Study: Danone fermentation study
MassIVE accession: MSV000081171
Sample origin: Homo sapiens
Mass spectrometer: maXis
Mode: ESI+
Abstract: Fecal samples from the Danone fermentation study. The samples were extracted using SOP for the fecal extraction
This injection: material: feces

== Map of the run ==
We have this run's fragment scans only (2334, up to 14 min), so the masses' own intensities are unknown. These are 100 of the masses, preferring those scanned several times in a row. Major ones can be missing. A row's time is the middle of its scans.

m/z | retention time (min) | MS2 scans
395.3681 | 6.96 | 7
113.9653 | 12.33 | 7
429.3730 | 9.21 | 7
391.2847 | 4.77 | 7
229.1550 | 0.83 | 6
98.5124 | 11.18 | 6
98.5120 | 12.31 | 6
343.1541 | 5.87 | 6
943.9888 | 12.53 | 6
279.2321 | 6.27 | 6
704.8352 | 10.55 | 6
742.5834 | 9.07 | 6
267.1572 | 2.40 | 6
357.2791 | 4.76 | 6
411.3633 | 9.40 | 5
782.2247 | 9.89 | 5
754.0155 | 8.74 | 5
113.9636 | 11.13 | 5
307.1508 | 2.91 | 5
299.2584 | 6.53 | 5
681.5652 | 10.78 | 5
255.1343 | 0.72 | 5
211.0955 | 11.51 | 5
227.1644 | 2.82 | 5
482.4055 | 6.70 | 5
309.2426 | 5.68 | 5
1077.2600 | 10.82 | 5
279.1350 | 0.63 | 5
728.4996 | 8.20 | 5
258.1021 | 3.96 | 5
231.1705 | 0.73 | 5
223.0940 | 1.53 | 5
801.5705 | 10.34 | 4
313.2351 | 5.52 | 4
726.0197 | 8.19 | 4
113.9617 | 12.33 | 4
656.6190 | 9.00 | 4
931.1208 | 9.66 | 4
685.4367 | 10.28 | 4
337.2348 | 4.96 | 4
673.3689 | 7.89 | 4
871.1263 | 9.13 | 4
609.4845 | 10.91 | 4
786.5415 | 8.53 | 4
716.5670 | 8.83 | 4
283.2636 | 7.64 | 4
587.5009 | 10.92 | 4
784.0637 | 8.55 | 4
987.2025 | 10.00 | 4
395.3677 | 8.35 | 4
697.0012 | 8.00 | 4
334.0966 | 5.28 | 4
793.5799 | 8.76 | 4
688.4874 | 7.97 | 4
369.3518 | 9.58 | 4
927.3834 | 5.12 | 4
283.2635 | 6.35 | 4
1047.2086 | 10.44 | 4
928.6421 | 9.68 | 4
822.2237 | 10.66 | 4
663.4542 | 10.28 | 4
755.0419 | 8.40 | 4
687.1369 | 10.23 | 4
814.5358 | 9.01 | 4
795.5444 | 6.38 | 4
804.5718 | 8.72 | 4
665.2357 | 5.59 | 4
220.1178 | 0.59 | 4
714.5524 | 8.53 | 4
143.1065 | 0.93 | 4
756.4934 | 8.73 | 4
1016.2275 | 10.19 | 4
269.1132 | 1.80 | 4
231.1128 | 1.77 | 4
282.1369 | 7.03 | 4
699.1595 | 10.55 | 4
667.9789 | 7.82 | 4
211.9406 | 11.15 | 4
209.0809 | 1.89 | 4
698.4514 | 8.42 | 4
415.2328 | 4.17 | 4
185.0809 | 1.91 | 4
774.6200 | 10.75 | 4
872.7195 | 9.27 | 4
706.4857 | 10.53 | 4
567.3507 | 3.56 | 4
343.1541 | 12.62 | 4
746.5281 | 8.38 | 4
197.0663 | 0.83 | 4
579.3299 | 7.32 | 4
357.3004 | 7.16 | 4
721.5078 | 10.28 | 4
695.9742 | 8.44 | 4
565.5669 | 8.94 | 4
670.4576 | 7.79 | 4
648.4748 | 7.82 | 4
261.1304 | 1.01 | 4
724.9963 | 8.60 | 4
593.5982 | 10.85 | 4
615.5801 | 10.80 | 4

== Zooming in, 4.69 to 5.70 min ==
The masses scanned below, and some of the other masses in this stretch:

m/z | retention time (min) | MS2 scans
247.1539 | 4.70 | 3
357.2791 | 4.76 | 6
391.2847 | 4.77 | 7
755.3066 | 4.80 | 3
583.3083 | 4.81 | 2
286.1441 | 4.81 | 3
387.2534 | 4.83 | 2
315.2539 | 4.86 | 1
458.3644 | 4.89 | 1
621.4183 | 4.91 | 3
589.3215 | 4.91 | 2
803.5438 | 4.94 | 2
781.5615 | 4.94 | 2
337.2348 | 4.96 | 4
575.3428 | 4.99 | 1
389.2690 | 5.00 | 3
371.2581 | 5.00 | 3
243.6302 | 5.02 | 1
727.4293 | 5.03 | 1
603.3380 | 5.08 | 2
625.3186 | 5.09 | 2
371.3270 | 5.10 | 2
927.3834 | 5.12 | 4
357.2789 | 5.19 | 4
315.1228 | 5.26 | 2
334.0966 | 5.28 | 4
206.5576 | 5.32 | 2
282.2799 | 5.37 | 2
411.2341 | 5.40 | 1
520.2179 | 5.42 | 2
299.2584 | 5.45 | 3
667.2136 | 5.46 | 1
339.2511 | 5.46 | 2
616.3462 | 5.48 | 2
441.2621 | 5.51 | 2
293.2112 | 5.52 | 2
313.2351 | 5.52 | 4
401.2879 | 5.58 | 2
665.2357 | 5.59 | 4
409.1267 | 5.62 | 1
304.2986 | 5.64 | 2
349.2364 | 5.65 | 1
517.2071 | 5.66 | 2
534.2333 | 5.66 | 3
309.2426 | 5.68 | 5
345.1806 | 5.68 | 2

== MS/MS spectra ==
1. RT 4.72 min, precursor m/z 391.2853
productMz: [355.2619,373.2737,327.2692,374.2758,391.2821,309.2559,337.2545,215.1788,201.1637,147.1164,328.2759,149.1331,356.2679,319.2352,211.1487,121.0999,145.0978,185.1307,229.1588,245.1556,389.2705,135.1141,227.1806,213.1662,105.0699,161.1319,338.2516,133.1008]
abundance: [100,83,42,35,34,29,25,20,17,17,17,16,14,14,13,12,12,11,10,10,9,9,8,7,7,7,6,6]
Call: [M+H]+ of C24H38O4. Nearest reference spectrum 12-Ketolithocholic acid, CC(CCC(=O)O)C1CCC2C3CCC4CC(O)CCC4(C)C3CC(=O)C12C; the fit is partial, so an isomer is as likely. (Lipids and lipid-like molecules > Steroids and steroid derivatives)

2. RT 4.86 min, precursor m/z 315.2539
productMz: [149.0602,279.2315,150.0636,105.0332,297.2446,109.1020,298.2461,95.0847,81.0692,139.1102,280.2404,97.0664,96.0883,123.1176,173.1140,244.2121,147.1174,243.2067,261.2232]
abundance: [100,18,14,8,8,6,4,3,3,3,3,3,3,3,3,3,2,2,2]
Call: Losses from the precursor: 2 H2O to 279.2315. Ion formula C18H35O4+; adduct and structure open. A better scan would help confirm this.

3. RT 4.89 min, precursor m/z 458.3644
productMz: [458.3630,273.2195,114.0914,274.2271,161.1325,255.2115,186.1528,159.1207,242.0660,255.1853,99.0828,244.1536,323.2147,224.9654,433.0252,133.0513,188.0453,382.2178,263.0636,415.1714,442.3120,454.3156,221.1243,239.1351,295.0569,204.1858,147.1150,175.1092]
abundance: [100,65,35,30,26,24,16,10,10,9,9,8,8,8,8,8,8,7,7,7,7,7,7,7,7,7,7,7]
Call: Small ions: 161.1325 C12H17+, 114.0914 C6H12NO+. Formula: undetermined. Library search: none.

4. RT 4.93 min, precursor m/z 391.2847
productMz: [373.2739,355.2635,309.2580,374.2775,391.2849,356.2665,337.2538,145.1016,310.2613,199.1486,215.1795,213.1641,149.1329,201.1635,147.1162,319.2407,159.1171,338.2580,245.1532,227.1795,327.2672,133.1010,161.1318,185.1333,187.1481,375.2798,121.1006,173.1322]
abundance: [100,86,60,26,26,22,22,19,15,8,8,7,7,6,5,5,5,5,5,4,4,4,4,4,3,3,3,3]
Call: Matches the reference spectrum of 12-Ketolithocholic acid. Formula C24H38O4, ion [M+H]+, structure CC(CCC(=O)O)C1CCC2C3CCC4CC(O)CCC4(C)C3CC(=O)C12C. Class: Steroids and steroid derivatives.

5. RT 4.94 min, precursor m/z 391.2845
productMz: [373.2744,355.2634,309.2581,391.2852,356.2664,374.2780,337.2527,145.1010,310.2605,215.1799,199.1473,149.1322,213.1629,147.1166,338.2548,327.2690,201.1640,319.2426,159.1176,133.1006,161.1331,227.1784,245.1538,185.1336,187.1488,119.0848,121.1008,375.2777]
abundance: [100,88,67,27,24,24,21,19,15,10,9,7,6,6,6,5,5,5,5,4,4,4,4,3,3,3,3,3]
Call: Level 2: 12-Ketolithocholic acid | C24H38O4 | [M+H]+ | CC(CCC(=O)O)C1CCC2C3CCC4CC(O)CCC4(C)C3CC(=O)C12C. Belongs to Lipids and lipid-like molecules / Steroids and steroid derivatives.

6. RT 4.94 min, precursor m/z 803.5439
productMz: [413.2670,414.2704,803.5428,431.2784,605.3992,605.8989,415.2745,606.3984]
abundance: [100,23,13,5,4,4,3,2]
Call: Ion formula C48H76NaO8+; adduct and structure open. Estimated probability 1.00. Class: Steroids and steroid derivatives.

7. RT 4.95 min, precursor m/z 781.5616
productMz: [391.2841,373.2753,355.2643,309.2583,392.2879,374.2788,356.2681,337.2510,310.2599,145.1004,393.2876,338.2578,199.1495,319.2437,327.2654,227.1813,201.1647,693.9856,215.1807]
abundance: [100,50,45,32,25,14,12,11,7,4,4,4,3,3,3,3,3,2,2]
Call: Ion formula C48H77O8+; adduct and structure open. Estimated probability 1.00. Class: Steroids and steroid derivatives.

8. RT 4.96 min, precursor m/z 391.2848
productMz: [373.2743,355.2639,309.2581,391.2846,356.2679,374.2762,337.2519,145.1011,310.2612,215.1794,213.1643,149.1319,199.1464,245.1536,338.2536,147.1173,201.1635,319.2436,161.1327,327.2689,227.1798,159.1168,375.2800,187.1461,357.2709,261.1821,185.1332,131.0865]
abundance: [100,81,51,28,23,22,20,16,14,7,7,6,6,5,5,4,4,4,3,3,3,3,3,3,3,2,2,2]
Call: Putatively 12-Ketolithocholic acid (C24H38O4, [M+H]+): CC(CCC(=O)O)C1CCC2C3CCC4CC(O)CCC4(C)C3CC(=O)C12C. Compound class: Steroids and steroid derivatives.

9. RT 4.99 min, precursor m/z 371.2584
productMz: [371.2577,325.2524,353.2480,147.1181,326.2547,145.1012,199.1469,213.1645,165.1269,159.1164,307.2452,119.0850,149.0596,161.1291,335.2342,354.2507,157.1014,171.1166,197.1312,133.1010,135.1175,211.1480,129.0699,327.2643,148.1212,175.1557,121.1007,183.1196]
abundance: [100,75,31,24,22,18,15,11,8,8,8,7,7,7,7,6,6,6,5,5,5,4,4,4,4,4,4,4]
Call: Ion formula C24H35O3+; adduct and structure open. Estimated probability 1.00. Class: Steroids and steroid derivatives.
Possible structures for C24H34O3 [M+H]+ (probability):
- 0.10 CC(CCC(=O)O)C1CCC2C3C=CC4C=CCCC4(C)C3CC(=O)C12C (in silico)
- 0.04 3-Oxo-5beta-chola-8(14),11-dien-24-oic Acid, CC(CCC(=O)O)C1CCC2=C3CCC4CC(=O)CCC4(C)C3C=CC21C
- 0.86 something else

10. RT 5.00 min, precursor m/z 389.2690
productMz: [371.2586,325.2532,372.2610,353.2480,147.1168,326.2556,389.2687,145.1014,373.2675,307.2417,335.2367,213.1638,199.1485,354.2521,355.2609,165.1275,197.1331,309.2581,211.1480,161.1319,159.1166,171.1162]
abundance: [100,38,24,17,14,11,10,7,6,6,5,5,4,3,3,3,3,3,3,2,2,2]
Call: Ion formula C24H37O4+; adduct and structure open. Estimated probability 1.00. Class: Steroids and steroid derivatives. May be an in-source fragment.

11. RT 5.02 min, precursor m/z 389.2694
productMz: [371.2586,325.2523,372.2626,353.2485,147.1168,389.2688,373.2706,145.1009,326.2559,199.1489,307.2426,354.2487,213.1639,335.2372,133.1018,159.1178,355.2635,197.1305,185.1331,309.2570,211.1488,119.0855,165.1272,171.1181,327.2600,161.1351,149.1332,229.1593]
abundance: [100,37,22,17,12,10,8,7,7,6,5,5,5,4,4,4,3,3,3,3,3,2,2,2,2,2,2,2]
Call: Ion formula C24H37O4+; adduct and structure open. May be an in-source fragment. Estimated probability 1.00.

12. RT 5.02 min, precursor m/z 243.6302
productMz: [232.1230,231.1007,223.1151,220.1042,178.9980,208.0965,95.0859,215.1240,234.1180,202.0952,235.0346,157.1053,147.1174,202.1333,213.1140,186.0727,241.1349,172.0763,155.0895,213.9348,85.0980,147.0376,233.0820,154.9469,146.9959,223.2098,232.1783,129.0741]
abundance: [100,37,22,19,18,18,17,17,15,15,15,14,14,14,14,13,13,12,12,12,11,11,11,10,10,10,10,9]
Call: Formula: undetermined. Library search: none.

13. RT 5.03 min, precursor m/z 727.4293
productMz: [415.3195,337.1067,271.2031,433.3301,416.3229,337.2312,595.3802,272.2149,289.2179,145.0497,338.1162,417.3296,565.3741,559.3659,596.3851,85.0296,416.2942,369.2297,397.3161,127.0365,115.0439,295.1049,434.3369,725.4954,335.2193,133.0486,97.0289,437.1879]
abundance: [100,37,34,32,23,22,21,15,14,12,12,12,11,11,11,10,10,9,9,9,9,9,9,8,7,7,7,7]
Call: Losses from the precursor: C6H10O5 to 565.3741. Small ions: 145.0497 C6H9O4+, 97.0289 C5H5O2+. Formula: undetermined. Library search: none.

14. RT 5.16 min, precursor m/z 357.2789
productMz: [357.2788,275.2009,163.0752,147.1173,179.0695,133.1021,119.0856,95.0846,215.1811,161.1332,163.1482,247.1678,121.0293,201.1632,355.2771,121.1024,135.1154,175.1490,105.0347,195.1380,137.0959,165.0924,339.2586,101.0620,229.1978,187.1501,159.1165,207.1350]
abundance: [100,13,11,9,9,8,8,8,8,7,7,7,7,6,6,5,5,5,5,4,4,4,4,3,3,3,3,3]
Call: Ion formula C24H37O2+; adduct and structure open. Estimated probability 1.00.

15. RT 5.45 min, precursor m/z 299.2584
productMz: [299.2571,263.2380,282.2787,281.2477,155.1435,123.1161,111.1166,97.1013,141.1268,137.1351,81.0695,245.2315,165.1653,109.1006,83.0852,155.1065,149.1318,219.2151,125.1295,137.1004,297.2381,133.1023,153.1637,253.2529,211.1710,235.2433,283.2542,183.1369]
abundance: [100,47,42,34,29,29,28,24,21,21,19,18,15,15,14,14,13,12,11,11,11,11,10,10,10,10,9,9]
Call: Ion formula C18H35O3+; adduct and structure open. Estimated probability 1.00.

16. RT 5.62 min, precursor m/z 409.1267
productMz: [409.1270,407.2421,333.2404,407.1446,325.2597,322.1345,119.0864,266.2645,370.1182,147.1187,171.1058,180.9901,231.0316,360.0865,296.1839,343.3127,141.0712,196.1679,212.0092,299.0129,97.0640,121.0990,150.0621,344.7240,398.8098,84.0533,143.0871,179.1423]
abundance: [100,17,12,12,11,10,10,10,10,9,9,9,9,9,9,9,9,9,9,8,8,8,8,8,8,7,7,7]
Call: Tentative composition C21H22NaO7+. A better scan would help confirm this.

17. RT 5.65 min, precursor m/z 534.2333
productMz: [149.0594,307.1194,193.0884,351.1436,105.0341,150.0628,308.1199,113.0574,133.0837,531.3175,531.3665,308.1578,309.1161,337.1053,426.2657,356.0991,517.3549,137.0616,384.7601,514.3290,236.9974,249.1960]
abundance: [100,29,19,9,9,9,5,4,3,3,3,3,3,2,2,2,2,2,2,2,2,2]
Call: Ion formula C27H36NO10+; adduct and structure open. Estimated probability 0.98.

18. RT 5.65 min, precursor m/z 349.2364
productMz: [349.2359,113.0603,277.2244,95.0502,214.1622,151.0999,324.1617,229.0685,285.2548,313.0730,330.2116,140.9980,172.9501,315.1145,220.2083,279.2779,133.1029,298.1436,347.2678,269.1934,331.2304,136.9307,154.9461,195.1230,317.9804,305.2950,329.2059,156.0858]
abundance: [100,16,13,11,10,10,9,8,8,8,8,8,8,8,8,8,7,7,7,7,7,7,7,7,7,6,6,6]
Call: Tentative composition C19H34NaO4+. This ion alone may not settle the call.

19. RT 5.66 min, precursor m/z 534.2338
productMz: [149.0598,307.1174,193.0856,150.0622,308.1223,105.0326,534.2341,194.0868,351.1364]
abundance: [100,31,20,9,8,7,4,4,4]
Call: Ion C27H36NO10+, likely [M+NH4]+ of C27H32O10; structure open. Estimated probability 0.97.
Possible structures for C27H32O10 [M+NH4]+ (probability):
- 0.20 O=C(CCCC(=O)OCCOCCOC(=O)c1ccccc1)OCCOCCOC(=O)c1ccccc1 (in silico)
- 0.80 something else

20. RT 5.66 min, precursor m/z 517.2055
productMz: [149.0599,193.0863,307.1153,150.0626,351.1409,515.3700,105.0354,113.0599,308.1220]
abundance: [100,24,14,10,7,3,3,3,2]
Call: Appears at about the same time as scan 19, and together they fit one molecule, C27H32O10, as [M+NH4]+ there and [M+H]+ here. So this ion is probably C27H33O10+.

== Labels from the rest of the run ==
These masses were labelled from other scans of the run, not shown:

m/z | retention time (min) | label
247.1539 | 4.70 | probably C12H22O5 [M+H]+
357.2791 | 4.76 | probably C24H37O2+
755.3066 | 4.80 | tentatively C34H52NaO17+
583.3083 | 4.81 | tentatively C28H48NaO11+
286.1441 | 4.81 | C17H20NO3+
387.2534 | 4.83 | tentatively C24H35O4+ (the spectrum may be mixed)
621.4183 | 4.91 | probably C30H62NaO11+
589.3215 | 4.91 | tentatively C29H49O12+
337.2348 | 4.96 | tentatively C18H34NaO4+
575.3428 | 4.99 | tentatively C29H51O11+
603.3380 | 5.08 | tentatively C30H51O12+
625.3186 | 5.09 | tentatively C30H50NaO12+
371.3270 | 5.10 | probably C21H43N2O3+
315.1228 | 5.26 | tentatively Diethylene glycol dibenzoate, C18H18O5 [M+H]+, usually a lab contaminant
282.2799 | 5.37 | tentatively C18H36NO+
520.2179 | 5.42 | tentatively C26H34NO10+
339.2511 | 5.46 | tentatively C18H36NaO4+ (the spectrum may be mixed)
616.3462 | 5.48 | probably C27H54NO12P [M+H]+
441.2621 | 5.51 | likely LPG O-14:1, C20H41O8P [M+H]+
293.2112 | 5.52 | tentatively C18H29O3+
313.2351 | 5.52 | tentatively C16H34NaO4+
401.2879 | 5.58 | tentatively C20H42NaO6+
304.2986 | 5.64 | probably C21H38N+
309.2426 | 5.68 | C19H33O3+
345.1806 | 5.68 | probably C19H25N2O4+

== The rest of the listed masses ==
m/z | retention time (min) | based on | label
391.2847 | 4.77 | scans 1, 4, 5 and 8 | putatively 12-Ketolithocholic acid, C24H38O4 [M+H]+
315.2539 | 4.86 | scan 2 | probably C18H35O4+
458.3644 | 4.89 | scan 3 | unassigned
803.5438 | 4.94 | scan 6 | C48H76NaO8+
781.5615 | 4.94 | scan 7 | C48H77O8+
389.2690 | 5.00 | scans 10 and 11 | C24H37O4+
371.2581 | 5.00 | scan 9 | C24H35O3+
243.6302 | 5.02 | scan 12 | unassigned
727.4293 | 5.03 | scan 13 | unassigned
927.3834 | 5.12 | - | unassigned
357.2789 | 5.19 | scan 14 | C24H37O2+
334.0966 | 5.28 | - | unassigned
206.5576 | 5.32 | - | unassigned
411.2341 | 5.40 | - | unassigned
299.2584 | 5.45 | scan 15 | C18H35O3+
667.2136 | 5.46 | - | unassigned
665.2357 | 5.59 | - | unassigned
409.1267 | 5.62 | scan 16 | tentatively C21H22NaO7+
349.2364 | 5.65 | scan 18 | tentatively C19H34NaO4+
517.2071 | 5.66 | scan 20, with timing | probably [M+H]+ of the molecule that gives 534.2333 (C27H32O10)
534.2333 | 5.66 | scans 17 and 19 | probably C27H32O10 [M+NH4]+

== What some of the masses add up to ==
- At 5.66 min, 2 masses probably come from one molecule, C27H32O10: 534.2333 [M+NH4]+ and 517.2071 [M+H]+.